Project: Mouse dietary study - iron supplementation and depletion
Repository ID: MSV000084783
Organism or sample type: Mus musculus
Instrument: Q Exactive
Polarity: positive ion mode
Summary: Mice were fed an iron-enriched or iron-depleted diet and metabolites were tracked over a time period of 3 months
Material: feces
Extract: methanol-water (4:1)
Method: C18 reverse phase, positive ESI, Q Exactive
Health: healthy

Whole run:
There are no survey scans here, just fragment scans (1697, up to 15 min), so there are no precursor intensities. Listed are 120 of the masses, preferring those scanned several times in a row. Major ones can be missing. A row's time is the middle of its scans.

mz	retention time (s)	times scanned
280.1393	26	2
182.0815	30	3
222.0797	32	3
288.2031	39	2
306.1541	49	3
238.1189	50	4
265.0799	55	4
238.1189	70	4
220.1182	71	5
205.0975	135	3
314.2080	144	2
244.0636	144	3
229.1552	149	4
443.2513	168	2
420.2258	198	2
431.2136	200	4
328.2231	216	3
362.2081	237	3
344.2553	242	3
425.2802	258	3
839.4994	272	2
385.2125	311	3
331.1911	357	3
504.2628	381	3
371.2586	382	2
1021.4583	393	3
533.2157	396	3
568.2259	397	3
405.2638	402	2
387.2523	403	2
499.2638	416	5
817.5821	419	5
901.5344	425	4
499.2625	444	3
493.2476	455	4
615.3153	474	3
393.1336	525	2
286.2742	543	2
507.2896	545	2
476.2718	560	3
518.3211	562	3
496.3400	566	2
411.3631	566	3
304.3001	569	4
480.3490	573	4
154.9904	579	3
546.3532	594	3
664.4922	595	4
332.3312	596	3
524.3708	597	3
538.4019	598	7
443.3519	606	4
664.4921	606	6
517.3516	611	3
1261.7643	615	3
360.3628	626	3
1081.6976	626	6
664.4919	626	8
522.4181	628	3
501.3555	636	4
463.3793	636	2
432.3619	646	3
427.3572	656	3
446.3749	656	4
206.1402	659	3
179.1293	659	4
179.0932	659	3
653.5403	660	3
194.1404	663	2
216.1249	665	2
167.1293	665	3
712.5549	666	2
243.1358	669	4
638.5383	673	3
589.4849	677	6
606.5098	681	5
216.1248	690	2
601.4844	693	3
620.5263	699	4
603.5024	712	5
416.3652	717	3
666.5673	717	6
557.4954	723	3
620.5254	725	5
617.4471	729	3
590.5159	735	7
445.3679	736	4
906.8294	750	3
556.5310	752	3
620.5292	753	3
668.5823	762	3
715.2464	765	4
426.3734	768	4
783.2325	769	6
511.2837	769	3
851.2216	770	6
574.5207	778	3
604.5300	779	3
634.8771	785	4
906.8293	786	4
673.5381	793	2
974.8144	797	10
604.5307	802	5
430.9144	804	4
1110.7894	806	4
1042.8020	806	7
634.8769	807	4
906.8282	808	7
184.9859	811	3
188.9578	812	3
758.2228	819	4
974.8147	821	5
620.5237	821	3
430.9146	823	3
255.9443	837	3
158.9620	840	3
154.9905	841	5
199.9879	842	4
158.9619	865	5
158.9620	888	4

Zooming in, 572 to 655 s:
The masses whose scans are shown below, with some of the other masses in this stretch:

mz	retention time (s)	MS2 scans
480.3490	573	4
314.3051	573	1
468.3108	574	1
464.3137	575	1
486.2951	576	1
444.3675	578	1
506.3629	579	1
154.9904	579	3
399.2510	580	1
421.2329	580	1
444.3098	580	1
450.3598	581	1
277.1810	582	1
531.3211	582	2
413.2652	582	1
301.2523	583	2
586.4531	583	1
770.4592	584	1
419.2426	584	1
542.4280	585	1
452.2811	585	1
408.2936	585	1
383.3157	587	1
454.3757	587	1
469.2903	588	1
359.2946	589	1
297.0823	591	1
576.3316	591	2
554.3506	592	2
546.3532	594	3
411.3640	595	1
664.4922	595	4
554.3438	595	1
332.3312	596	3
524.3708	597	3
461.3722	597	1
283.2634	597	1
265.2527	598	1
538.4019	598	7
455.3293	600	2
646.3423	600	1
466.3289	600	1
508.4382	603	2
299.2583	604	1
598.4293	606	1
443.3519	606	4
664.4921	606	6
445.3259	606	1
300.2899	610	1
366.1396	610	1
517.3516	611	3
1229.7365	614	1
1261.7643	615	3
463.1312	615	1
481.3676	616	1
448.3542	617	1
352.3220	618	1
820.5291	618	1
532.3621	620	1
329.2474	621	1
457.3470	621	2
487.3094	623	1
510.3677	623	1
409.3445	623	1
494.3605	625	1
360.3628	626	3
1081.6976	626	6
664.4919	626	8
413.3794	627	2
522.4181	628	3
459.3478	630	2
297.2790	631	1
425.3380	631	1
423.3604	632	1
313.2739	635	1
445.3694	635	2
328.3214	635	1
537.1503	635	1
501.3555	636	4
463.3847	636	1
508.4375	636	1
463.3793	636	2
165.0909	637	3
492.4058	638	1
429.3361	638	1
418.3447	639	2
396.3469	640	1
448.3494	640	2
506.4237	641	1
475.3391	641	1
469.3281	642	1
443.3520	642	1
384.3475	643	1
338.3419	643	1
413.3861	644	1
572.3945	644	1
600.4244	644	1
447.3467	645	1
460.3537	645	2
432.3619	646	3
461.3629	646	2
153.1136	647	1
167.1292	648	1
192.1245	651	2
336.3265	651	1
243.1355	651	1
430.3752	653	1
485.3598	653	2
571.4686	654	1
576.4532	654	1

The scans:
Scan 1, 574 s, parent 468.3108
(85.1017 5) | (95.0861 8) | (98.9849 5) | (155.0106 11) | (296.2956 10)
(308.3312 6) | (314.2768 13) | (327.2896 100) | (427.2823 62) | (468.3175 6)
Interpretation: Ion formula C22H47NO7P+; adduct and structure open. Class: Glycerophospholipids.
Peaks:
- 85.1017: C6H13+
- 95.0861: C7H11+
- 98.9849: H4O4P+
- 155.0106: C3H8O5P+
- 296.2956: C19H38NO+
- 308.3312: C21H42N+
- 327.2896: C20H39O3+
- 427.2823: C20H44O7P+ (C2H3N lost)

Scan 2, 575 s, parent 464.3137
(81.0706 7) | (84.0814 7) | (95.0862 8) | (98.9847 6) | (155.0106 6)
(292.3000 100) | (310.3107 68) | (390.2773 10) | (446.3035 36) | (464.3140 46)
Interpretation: Ion C23H47NO6P+, likely [M+H]+ of C23H46NO6P; structure open. Class: Glycerophospholipids.
Peaks:
- 81.0706: C6H9+
- 84.0814: C5H10N+
- 95.0862: C7H11+
- 98.9847: H4O4P+
- 155.0106: C3H8O5P+
- 292.3000: C20H38N+
- 310.3107: C20H40NO+
- 390.2773: C20H41NO4P+ (C3H6O2 lost)
- 446.3035: C23H45NO5P+ (H2O lost)
- 464.3140: C23H47NO6P+ precursor
Candidates for C23H46NO6P [M+H]+, with the chance of each:
- 0.13 CCCCCC=CCC=CCCCCCCCCNCCOP(=O)(O)OCC(O)CO (in silico)
- 0.87 something else

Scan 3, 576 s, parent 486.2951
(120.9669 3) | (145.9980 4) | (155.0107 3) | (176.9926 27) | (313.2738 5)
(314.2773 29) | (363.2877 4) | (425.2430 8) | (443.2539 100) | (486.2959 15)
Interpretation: Appears at about the same time as scan 2, and together they fit one molecule, C23H46NO6P, as [M+H]+ there and [M+Na]+ here. Likely the lipid LPE O-18:2 (C23H46NO6P, [M+Na]+).
Peaks:
- 176.9926: C3H7NaO5P+
- 313.2738: C19H37O3+
- 425.2430: C21H39NaO5P+ (C2H7NO lost)
- 443.2539: C21H41NaO6P+ (C2H5N lost)
- 486.2959: C23H46NNaO6P+ precursor

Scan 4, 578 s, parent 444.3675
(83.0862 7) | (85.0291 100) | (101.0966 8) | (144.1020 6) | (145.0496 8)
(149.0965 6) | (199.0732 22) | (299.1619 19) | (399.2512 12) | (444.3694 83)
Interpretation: Fragments are those of a acylcarnitine. Mass fits CAR 18:0;O, C25H49NO5, as [M+H]+. The places of the oxygens and of any double bond are not determined.
Peaks:
- 83.0862: C6H11+
- 85.0291: C4H5O2+
- 101.0966: C6H13O+
- 144.1020: C7H14NO2+
- 145.0496: C6H9O4+
- 149.0965: C10H13O+
- 444.3694: C25H50NO5+ precursor

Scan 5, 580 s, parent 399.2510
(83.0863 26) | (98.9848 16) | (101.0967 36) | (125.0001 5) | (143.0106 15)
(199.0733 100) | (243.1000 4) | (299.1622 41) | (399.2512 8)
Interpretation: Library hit: Tri(butoxyethyl)phosphate; C18H39O7P; [M+H]+; CCCCOCCOP(=O)(OCCOCCCC)OCCOCCCC.
Peaks:
- 83.0863: C6H11+
- 98.9848: H4O4P+
- 101.0967: C6H13O+
- 125.0001: C2H6O4P+
- 143.0106: C2H8O5P+
- 199.0733: C6H16O5P+
- 243.1000: C8H20O6P+
- 299.1622: C12H28O6P+
- 399.2512: C18H40O7P+ precursor

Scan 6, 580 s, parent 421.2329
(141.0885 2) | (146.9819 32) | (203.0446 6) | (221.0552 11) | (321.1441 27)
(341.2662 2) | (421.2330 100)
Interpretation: Comes out with scan 5, and the two masses fit one molecule, C18H39O7P, as [M+H]+ there and [M+Na]+ here. The ion is then C18H39NaO7P+.
Peaks:
- 141.0885: C6H14NaO2+
- 146.9819: C2H5NaO4P+
- 203.0446: C6H13NaO4P+
- 221.0552: C6H15NaO5P+
- 321.1441: C12H27NaO6P+
- 341.2662: C18H38NaO4+ (HPO3 lost)
- 421.2330: C18H39NaO7P+ precursor
Candidates for C18H39O7P [M+Na]+, with the chance of each:
- 0.17 Tri(butoxyethyl)phosphate, CCCCOCCOP(=O)(OCCOCCCC)OCCOCCCC
- 0.83 something else

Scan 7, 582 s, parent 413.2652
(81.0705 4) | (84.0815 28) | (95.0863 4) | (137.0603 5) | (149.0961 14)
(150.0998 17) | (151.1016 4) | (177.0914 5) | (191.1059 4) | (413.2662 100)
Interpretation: Formula candidates: C21H37N2O6+ 0.53. Top candidate: [M+H]+ of C21H36N2O6. Assuming C21H37N2O6+: assigned product ions: 177.0914 C11H13O2+, 149.0961 C10H13O+, 137.0603 C8H9O2+, 95.0863 C7H11+, 84.0815 C5H10N+, 81.0705 C6H9+.

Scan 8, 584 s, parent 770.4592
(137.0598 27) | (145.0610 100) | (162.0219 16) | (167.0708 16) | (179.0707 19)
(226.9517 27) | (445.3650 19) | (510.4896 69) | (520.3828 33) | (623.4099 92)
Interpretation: By mass alone: 145.0610 C5H9N2O3+.

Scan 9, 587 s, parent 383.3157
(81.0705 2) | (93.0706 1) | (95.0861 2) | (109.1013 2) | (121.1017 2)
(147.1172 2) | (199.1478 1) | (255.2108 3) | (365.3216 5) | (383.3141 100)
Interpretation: By mass alone: 147.1172 C11H15+, 121.1017 C9H13+, 109.1013 C8H13+, 95.0861 C7H11+, 93.0706 C7H9+, 81.0705 C6H9+.

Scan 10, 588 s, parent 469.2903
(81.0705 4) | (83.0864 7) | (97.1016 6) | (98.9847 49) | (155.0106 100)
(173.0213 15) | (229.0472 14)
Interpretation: Tentatively the lipid LPG O-16:1 (C22H45O8P, [M+H]+).
Peaks:
- 83.0864: C6H11+
- 97.1016: C7H13+
- 98.9847: H4O4P+
- 155.0106: C3H8O5P+
- 173.0213: C3H10O6P+
- 229.0472: C6H14O7P+

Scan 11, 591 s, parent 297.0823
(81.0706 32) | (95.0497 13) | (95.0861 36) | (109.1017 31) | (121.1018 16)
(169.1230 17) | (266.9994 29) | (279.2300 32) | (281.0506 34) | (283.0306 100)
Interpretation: By mass alone: 95.0861 C7H11+, 95.0497 C6H7O+, 81.0706 C6H9+.

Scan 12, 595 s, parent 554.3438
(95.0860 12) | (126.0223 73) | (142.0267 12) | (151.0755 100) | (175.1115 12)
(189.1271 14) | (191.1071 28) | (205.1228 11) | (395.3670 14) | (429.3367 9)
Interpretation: By mass alone: 95.0860 C7H11+.

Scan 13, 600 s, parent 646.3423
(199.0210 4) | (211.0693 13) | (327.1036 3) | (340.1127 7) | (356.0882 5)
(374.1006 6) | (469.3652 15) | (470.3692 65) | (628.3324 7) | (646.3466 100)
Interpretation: Neutral losses: H2O to 628.3324.

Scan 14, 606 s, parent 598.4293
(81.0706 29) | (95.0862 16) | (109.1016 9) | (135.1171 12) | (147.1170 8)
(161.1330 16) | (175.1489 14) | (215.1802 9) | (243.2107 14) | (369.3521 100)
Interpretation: Tentative composition C33H60NO8+. This ion alone may not settle the call.
Peaks:
- 81.0706: C6H9+
- 95.0862: C7H11+
- 109.1016: C8H13+
- 135.1171: C10H15+
- 147.1170: C11H15+
- 161.1330: C12H17+
- 175.1489: C13H19+
- 215.1802: C16H23+
- 243.2107: C18H27+
- 369.3521: C27H45+

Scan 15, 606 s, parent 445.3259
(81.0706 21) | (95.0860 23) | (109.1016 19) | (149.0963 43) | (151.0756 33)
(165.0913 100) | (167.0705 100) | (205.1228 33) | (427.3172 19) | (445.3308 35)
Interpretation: Neutral losses: H2O to 427.3172. Formula candidates: C23H45N2O6+ 0.72. Top candidate: [M+H]+ of C23H44N2O6. Assuming C23H45N2O6+: fragments: 427.3172 C23H43N2O5+, 205.1228 C13H17O2+, 167.0705 C9H11O3+, 165.0913 C10H13O2+, 151.0756 C9H11O2+, 149.0963 C10H13O+, 109.1016 C8H13+, 95.0860 C7H11+, 81.0706 C6H9+.

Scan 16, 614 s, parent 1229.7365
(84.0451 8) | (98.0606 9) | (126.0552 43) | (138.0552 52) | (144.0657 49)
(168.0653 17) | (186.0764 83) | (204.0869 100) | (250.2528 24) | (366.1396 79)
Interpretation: Tentative composition C59H109N2O24+.
Peaks:
- 84.0451: C4H6NO+
- 98.0606: C5H8NO+
- 126.0552: C6H8NO2+
- 138.0552: C7H8NO2+
- 144.0657: C6H10NO3+
- 168.0653: C8H10NO3+
- 186.0764: C8H12NO4+
- 204.0869: C8H14NO5+
- 250.2528: C17H32N+
- 366.1396: C14H24NO10+

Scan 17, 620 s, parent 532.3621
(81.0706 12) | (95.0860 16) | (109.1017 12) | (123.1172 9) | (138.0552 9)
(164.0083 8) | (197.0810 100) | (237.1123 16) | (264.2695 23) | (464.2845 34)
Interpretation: By mass alone: 138.0552 C7H8NO2+, 123.1172 C9H15+, 109.1017 C8H13+, 95.0860 C7H11+, 81.0706 C6H9+.

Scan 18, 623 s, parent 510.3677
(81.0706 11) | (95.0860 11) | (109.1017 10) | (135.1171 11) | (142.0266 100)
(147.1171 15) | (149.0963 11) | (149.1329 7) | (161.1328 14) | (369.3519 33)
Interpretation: [M+H]+ of C29H52NO4P; probably CC(C)CCCC(C)C1CCC2C3CC=C4CC(OP(=O)(O)OCCN)CCC4(C)C3CCC12C or a near isomer.
Peaks:
- 81.0706: C6H9+
- 95.0860: C7H11+
- 109.1017: C8H13+
- 135.1171: C10H15+
- 142.0266: C2H9NO4P+
- 147.1171: C11H15+
- 149.0963: C10H13O+
- 149.1329: C11H17+
- 161.1328: C12H17+
- 369.3519: C27H45+
Candidates for C29H52NO4P [M+H]+, with the chance of each:
- 0.38 CC(C)CCCC(C)C1CCC2C3CC=C4CC(OP(=O)(O)OCCN)CCC4(C)C3CCC12C
- 0.62 something else

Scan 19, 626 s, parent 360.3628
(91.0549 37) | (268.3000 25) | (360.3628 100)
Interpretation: [M]+ of C25H46N: Cetalkonium, CCCCCCCCCCCCCCCC[N+](C)(C)Cc1ccccc1, or an isomer much like it. Class: Benzene and substituted derivatives.
Peaks:
- 91.0549: C7H7+
- 268.3000: C18H38N+ (C7H8 lost)
- 360.3628: C25H46N+ precursor

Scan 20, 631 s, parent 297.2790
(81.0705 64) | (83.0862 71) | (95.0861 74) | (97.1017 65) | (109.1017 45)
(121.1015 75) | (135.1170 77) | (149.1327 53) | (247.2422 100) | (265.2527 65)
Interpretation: Ion C19H37O2+, likely [M+H]+ of C19H36O2; structure open.
Peaks:
- 81.0705: C6H9+
- 83.0862: C6H11+
- 95.0861: C7H11+
- 97.1017: C7H13+
- 109.1017: C8H13+
- 121.1015: C9H13+
- 135.1170: C10H15+
- 149.1327: C11H17+
- 247.2422: C18H31+
- 265.2527: C18H33O+ (CH4O lost)

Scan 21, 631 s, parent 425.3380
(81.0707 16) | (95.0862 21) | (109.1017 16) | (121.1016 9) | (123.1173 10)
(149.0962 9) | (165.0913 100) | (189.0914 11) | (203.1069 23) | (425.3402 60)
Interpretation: By mass alone: 123.1173 C9H15+, 121.1016 C9H13+, 109.1017 C8H13+, 95.0862 C7H11+, 81.0707 C6H9+.

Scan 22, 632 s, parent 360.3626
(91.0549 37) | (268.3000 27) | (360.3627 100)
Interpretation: Tentatively Cetalkonium, CCCCCCCCCCCCCCCC[N+](C)(C)Cc1ccccc1 or a related isomer (C25H46N, [M]+). Class: Benzene and substituted derivatives.
Peaks:
- 91.0549: C7H7+
- 268.3000: C18H38N+ (C7H8 lost)
- 360.3627: C25H46N+ precursor

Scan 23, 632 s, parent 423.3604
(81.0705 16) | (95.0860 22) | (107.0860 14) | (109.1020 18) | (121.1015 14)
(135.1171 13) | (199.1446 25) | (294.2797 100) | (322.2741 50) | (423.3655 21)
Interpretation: Tentative composition C25H47N2O3+.
Peaks:
- 81.0705: C6H9+
- 95.0860: C7H11+
- 107.0860: C8H11+
- 109.1020: C8H13+
- 121.1015: C9H13+
- 135.1171: C10H15+
- 199.1446: C10H19N2O2+
- 294.2797: C19H36NO+
- 322.2741: C20H36NO2+

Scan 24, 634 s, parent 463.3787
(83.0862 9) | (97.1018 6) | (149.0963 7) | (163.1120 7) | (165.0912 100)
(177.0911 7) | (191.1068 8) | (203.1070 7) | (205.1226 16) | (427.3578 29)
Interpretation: Ion C29H51O4+, likely [M+H]+ of C29H50O4; structure open. Class: Prenol lipids.
Peaks:
- 83.0862: C6H11+
- 97.1018: C7H13+
- 149.0963: C10H13O+
- 163.1120: C11H15O+
- 165.0912: C10H13O2+
- 177.0911: C11H13O2+
- 191.1068: C12H15O2+
- 203.1070: C13H15O2+
- 205.1226: C13H17O2+
- 427.3578: C29H47O2+ (2 H2O lost)
Candidates for C29H50O4 [M+H]+, with the chance of each:
- 0.24 Cc1c(C)c2c(c(C)c1O)CCC(C)(CCCC(C)CCCC(C)(O)CCCC(C)(C)O)O2
- 0.09 Cc1c(C)c2c(c(C)c1O)CCC(C)(CCCC(C)CC(O)CC(C)CCCC(C)(C)O)O2
- 0.67 something else

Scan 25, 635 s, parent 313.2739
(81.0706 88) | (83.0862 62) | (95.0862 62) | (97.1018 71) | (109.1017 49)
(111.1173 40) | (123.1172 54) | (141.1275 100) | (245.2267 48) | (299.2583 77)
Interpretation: Ion formula C19H37O3+; adduct and structure open. Class: Fatty Acyls.
Peaks:
- 81.0706: C6H9+
- 83.0862: C6H11+
- 95.0862: C7H11+
- 97.1018: C7H13+
- 109.1017: C8H13+
- 111.1173: C8H15+
- 123.1172: C9H15+
- 141.1275: C9H17O+
- 245.2267: C18H29+
- 299.2583: C18H35O3+ (CH2 lost)

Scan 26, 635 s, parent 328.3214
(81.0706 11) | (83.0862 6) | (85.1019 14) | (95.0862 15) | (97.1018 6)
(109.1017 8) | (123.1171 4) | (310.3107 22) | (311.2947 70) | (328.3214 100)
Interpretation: [M+H]+ of C20H41NO2; probably NAE 18:0, CCCCCCCCCCCCCCCCCC(=O)NCCO or a near isomer. Class: Organonitrogen compounds.
Peaks:
- 81.0706: C6H9+
- 83.0862: C6H11+
- 85.1019: C6H13+
- 95.0862: C7H11+
- 97.1018: C7H13+
- 109.1017: C8H13+
- 123.1171: C9H15+
- 310.3107: C20H40NO+ (H2O lost)
- 311.2947: C20H39O2+ (NH3 lost)
- 328.3214: C20H42NO2+ precursor

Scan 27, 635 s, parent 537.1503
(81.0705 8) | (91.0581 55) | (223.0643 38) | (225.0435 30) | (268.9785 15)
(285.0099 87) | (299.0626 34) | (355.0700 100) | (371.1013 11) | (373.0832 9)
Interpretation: Reads as siloxane background ion.

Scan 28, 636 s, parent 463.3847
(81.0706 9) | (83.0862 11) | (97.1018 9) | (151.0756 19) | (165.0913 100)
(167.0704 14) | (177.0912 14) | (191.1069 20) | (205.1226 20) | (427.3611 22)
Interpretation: By mass alone: 97.1018 C7H13+, 83.0862 C6H11+, 81.0706 C6H9+.

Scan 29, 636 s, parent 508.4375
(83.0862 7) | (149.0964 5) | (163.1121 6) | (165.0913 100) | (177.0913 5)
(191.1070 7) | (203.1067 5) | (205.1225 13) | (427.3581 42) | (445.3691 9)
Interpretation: Ion C31H58NO4+, likely [M+NH4]+ of C31H54O4; structure open. Class: Prenol lipids.
Peaks:
- 83.0862: C6H11+
- 149.0964: C10H13O+
- 163.1121: C11H15O+
- 165.0913: C10H13O2+
- 177.0913: C11H13O2+
- 191.1070: C12H15O2+
- 203.1067: C13H15O2+
- 205.1225: C13H17O2+
- 427.3581: C29H47O2+
- 445.3691: C29H49O3+

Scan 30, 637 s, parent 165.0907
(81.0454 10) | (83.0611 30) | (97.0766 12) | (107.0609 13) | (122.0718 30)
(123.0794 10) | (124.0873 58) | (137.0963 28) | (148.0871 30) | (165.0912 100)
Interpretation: Tentative composition C10H13O2+. This spectrum alone may not be enough to confirm it.

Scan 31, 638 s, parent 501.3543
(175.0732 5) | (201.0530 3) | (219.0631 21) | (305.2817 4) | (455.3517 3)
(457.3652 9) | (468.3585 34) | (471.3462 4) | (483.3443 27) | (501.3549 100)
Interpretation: Ion C29H50NaO5+, likely [M+Na]+ of C29H50O5; structure open.
Peaks:
- 175.0732: C9H12NaO2+
- 201.0530: C10H10NaO3+
- 219.0631: C10H12NaO4+
- 305.2817: C19H38NaO+
- 455.3517: C28H48NaO3+ (CH2O2 lost)
- 457.3652: C28H50NaO3+ (CO2 lost)
- 471.3462: C28H48NaO4+ (CH2O lost)
- 483.3443: C29H48NaO4+ (H2O lost)
- 501.3549: C29H50NaO5+ precursor

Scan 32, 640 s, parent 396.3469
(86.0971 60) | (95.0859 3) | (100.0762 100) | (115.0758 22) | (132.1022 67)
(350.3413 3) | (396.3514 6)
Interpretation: Tentatively the lipid FA 18:1 amide of leucine (C24H45NO3, [M+H]+).
Peaks:
- 86.0971: C5H12N+
- 100.0762: C5H10NO+
- 115.0758: C6H11O2+
- 132.1022: C6H14NO2+
- 396.3514: C24H46NO3+ precursor

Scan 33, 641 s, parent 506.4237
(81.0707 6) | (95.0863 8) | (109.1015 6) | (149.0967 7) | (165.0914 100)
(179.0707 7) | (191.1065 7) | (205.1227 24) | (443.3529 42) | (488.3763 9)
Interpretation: Tentative composition C31H56NO4+.
Peaks:
- 81.0707: C6H9+
- 95.0863: C7H11+
- 109.1015: C8H13+
- 149.0967: C10H13O+
- 165.0914: C10H13O2+
- 179.0707: C10H11O3+
- 191.1065: C12H15O2+
- 205.1227: C13H17O2+
- 443.3529: C29H47O3+
Candidates for C31H52O4 [M+NH4]+, with the chance of each:
- 0.16 CCOC(=O)C(C)CCCC(C)CCCC(C)CCCC1(C)CCc2c(C)c(O)c(C)c(C)c2O1 (in silico)
- 0.84 something else

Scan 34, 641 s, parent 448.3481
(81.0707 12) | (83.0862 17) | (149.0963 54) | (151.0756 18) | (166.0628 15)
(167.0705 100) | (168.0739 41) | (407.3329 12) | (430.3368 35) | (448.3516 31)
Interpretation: Neutral losses: H2O to 430.3368. By mass alone: 149.0963 C10H13O+, 83.0862 C6H11+, 81.0707 C6H9+.

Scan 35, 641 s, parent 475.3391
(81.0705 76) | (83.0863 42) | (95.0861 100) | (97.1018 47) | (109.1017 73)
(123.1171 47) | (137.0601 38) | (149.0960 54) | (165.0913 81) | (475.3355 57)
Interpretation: Formula candidates: C24H47N2O7+ 0.55. Top candidate: [M+H]+ of C24H46N2O7. Assuming C24H47N2O7+: assigned product ions: 165.0913 C10H13O2+, 149.0960 C10H13O+, 137.0601 C8H9O2+, 123.1171 C9H15+, 109.1017 C8H13+, 97.1018 C7H13+, 95.0861 C7H11+, 83.0863 C6H11+, 81.0705 C6H9+.

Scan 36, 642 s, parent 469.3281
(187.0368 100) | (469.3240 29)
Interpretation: Tentative composition C28H46NaO4+. This ion alone may not settle the call.
Peaks:
- 187.0368: C9H8NaO3+

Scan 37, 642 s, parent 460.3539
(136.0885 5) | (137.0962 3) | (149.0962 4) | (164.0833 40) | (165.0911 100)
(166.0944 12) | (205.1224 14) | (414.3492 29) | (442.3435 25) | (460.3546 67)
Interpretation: Neutral losses: H2O to 442.3435, CH2O2 to 414.3492. Formula candidates: C27H46N3O3+ 0.83; C25H51NO4P+ 0.17. Top candidate: [M+H]+ of C27H45N3O3. Assuming C27H46N3O3+: assigned product ions: 442.3435 C27H44N3O2+, 414.3492 C26H44N3O+, 205.1224 C13H17O2+, 165.0911 C10H13O2+.

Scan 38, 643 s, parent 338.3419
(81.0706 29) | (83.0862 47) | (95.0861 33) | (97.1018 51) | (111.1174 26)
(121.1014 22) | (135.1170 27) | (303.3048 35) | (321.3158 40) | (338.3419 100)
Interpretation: Ion formula C22H44NO+; adduct and structure open.
Peaks:
- 81.0706: C6H9+
- 83.0862: C6H11+
- 95.0861: C7H11+
- 97.1018: C7H13+
- 111.1174: C8H15+
- 121.1014: C9H13+
- 135.1170: C10H15+
- 303.3048: C22H39+ (H2O + NH3 lost)
- 321.3158: C22H41O+ (NH3 lost)
- 338.3419: C22H44NO+ precursor

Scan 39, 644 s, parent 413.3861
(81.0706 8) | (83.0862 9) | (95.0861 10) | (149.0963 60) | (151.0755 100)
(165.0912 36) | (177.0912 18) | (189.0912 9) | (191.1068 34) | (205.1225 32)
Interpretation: By mass alone: 149.0963 C10H13O+, 95.0861 C7H11+, 83.0862 C6H11+, 81.0706 C6H9+. Formula candidates: C23H49N4O2+ 0.14.

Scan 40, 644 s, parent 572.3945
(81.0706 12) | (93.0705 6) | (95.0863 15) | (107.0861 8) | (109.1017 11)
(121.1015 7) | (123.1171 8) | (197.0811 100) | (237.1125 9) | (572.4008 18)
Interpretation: Ion C34H54NO6+, likely [M+NH4]+ of C34H50O6; structure open.
Peaks:
- 81.0706: C6H9+
- 93.0705: C7H9+
- 95.0863: C7H11+
- 107.0861: C8H11+
- 109.1017: C8H13+
- 121.1015: C9H13+
- 123.1171: C9H15+
- 197.0811: C10H13O4+
- 237.1125: C13H17O4+
- 572.4008: C34H54NO6+ precursor

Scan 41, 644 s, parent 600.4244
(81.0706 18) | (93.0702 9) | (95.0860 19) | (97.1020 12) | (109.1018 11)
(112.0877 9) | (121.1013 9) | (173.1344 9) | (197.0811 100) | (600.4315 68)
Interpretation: By mass alone: 121.1013 C9H13+, 109.1018 C8H13+, 97.1020 C7H13+, 95.0860 C7H11+, 93.0702 C7H9+, 81.0706 C6H9+.

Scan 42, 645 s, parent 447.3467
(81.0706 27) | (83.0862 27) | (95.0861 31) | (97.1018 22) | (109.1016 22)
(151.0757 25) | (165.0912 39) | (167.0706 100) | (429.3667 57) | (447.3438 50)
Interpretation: Tentative composition C28H47O4+.
Peaks:
- 81.0706: C6H9+
- 83.0862: C6H11+
- 95.0861: C7H11+
- 97.1018: C7H13+
- 109.1016: C8H13+
- 151.0757: C9H11O2+
- 165.0912: C10H13O2+
- 167.0706: C9H11O3+
- 447.3438: C28H47O4+ precursor

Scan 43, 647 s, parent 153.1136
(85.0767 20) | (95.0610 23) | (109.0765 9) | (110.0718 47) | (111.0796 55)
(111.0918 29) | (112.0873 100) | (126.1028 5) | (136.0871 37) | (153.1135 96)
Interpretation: Ion formula C7H13N4+; adduct and structure open.
Peaks:
- 85.0767: C4H9N2+ (C3H4N2 lost)
- 95.0610: C5H7N2+ (C2H6N2 lost)
- 109.0765: C6H9N2+ (CH4N2 lost)
- 110.0718: C5H8N3+ (C2H5N lost)
- 111.0918: C6H11N2+ (CH2N2 lost)
- 112.0873: C5H10N3+ (C2H3N lost)
- 126.1028: C6H12N3+ (HCN lost)
- 136.0871: C7H10N3+ (NH3 lost)
- 153.1135: C7H13N4+ precursor

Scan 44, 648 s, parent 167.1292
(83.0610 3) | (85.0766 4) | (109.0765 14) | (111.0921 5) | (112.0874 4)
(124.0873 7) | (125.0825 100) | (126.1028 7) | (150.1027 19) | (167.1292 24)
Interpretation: Ion C8H15N4+, likely [M+H]+ of C8H14N4; structure open.
Peaks:
- 109.0765: C6H9N2+ (C2H6N2 lost)
- 111.0921: C6H11N2+ (C2H4N2 lost)
- 124.0873: C6H10N3+ (C2H5N lost)
- 125.0825: C5H9N4+ (C3H6 lost)
- 126.1028: C6H12N3+ (C2H3N lost)
- 150.1027: C8H12N3+ (NH3 lost)
- 167.1292: C8H15N4+ precursor

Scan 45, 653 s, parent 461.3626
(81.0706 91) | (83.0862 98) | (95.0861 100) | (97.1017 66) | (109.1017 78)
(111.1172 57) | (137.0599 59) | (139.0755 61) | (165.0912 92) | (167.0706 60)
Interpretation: Ion formula C29H49O4+; adduct and structure open.
Peaks:
- 81.0706: C6H9+
- 83.0862: C6H11+
- 95.0861: C7H11+
- 97.1017: C7H13+
- 109.1017: C8H13+
- 111.1172: C8H15+
- 137.0599: C8H9O2+
- 139.0755: C8H11O2+
- 165.0912: C10H13O2+
- 167.0706: C9H11O3+

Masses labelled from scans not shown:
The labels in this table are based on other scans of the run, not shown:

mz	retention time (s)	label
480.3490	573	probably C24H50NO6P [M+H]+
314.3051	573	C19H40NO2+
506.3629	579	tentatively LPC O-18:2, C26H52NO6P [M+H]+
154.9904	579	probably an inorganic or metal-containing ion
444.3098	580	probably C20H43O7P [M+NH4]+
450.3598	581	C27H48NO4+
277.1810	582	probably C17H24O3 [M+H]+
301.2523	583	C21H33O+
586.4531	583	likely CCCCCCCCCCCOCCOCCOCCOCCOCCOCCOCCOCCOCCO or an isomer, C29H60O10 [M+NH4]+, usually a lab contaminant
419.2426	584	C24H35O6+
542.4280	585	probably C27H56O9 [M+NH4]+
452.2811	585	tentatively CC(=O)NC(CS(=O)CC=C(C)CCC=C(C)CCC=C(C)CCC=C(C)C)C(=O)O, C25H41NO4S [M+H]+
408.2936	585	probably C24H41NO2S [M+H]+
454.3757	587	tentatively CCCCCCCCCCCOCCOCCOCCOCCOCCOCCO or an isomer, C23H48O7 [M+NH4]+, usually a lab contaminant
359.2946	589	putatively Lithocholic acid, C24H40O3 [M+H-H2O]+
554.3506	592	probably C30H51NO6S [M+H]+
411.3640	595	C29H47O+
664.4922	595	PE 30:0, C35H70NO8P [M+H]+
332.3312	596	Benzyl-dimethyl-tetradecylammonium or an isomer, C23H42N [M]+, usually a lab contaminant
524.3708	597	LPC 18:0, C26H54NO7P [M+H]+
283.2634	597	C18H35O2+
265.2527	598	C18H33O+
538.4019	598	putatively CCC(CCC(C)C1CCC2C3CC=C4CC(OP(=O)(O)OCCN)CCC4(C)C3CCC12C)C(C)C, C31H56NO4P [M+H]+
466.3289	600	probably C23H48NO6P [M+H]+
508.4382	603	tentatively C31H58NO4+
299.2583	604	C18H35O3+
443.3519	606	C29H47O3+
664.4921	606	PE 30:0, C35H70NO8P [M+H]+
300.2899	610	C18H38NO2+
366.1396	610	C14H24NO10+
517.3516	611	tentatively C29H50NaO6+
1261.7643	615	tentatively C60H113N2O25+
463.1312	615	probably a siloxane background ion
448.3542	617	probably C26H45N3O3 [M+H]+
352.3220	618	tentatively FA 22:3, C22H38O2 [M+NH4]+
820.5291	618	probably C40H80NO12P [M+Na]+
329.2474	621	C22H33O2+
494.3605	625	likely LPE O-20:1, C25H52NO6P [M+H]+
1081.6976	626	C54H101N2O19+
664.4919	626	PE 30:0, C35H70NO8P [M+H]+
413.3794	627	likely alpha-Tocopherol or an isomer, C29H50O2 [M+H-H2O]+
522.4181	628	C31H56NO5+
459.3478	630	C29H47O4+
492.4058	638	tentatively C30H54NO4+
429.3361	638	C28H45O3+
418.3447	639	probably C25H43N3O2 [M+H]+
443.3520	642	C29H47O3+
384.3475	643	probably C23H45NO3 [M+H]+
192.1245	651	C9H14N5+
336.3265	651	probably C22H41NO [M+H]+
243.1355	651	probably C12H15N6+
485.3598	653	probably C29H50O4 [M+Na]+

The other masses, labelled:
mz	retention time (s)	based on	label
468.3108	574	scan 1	C22H47NO7P+
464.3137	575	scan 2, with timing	probably [M+H]+ of the molecule that gives 486.2951 (likely LPE O-18:2)
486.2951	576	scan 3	likely LPE O-18:2, C23H46NO6P [M+Na]+
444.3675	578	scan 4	CAR 18:0;O, C25H49NO5 [M+H]+
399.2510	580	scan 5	putatively Tri(butoxyethyl)phosphate, C18H39O7P [M+H]+, usually a lab contaminant
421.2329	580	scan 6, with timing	probably [M+Na]+ of the molecule that gives 399.2510 (putatively Tri(butoxyethyl)phosphate), usually a lab contaminant
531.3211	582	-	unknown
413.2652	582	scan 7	unknown
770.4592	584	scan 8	unknown
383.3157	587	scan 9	unknown
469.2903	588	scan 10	tentatively LPG O-16:1, C22H45O8P [M+H]+
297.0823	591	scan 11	unknown
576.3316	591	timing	probably [M+Na]+ of the molecule that gives 554.3506 (C30H51NO6S)
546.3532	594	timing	probably [M+Na]+ of the molecule that gives 524.3708 (LPC 18:0)
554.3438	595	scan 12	unknown
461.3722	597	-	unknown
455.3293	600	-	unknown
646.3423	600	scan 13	unknown
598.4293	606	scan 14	tentatively C33H60NO8+
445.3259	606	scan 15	unknown
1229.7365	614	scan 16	tentatively C59H109N2O24+
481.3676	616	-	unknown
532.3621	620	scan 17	unknown
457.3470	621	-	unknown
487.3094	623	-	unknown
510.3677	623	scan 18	likely CC(C)CCCC(C)C1CCC2C3CC=C4CC(OP(=O)(O)OCCN)CCC4(C)C3CCC12C or an isomer, C29H52NO4P [M+H]+
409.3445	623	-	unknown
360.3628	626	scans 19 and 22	Cetalkonium or an isomer, C25H46N [M]+, usually a lab contaminant
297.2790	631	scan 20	probably C19H36O2 [M+H]+
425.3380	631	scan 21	unknown
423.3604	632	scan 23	tentatively C25H47N2O3+
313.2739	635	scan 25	C19H37O3+
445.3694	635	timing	probably [M+H-H2O]+ of the molecule that gives 463.3793 (C29H50O4)
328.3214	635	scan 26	likely NAE 18:0 or an isomer, C20H41NO2 [M+H]+
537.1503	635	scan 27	probably a siloxane background ion
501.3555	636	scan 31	probably C29H50O5 [M+Na]+
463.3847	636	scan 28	unknown
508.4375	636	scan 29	probably C31H54O4 [M+NH4]+
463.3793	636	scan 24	probably C29H50O4 [M+H]+
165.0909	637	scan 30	tentatively C10H13O2+
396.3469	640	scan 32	tentatively FA 18:1 amide of leucine, C24H45NO3 [M+H]+
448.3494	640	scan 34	unknown
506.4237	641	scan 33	tentatively C31H56NO4+
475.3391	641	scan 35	unknown
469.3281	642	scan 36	tentatively C28H46NaO4+
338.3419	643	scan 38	C22H44NO+
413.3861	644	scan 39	unknown
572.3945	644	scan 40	probably C34H50O6 [M+NH4]+
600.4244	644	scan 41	unknown
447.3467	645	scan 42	tentatively C28H47O4+
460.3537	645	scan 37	unknown
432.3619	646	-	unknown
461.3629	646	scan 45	C29H49O4+
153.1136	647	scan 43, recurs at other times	C7H13N4+ (perhaps background, or a peak's tail)
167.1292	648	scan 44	probably C8H14N4 [M+H]+
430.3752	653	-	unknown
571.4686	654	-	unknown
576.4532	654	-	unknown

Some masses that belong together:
- At 576 s, 2 masses probably come from one molecule, likely LPE O-18:2 (C23H46NO6P): 486.2951 [M+Na]+ and 464.3137 [M+H]+.
- At 580 s, 2 masses probably come from one molecule, putatively Tri(butoxyethyl)phosphate (C18H39O7P), usually a lab contaminant: 399.2510 [M+H]+ and 421.2329 [M+Na]+.
- At 592 s, 2 masses probably come from one molecule, C30H51NO6S: 554.3506 [M+H]+ and 576.3316 [M+Na]+.
- At 597 s, 2 masses probably come from one molecule, LPC 18:0 (C26H54NO7P): 524.3708 [M+H]+ and 546.3532 [M+Na]+.
- At 636 s, 2 masses probably come from one molecule, C29H50O4: 463.3793 [M+H]+ and 445.3694 [M+H-H2O]+.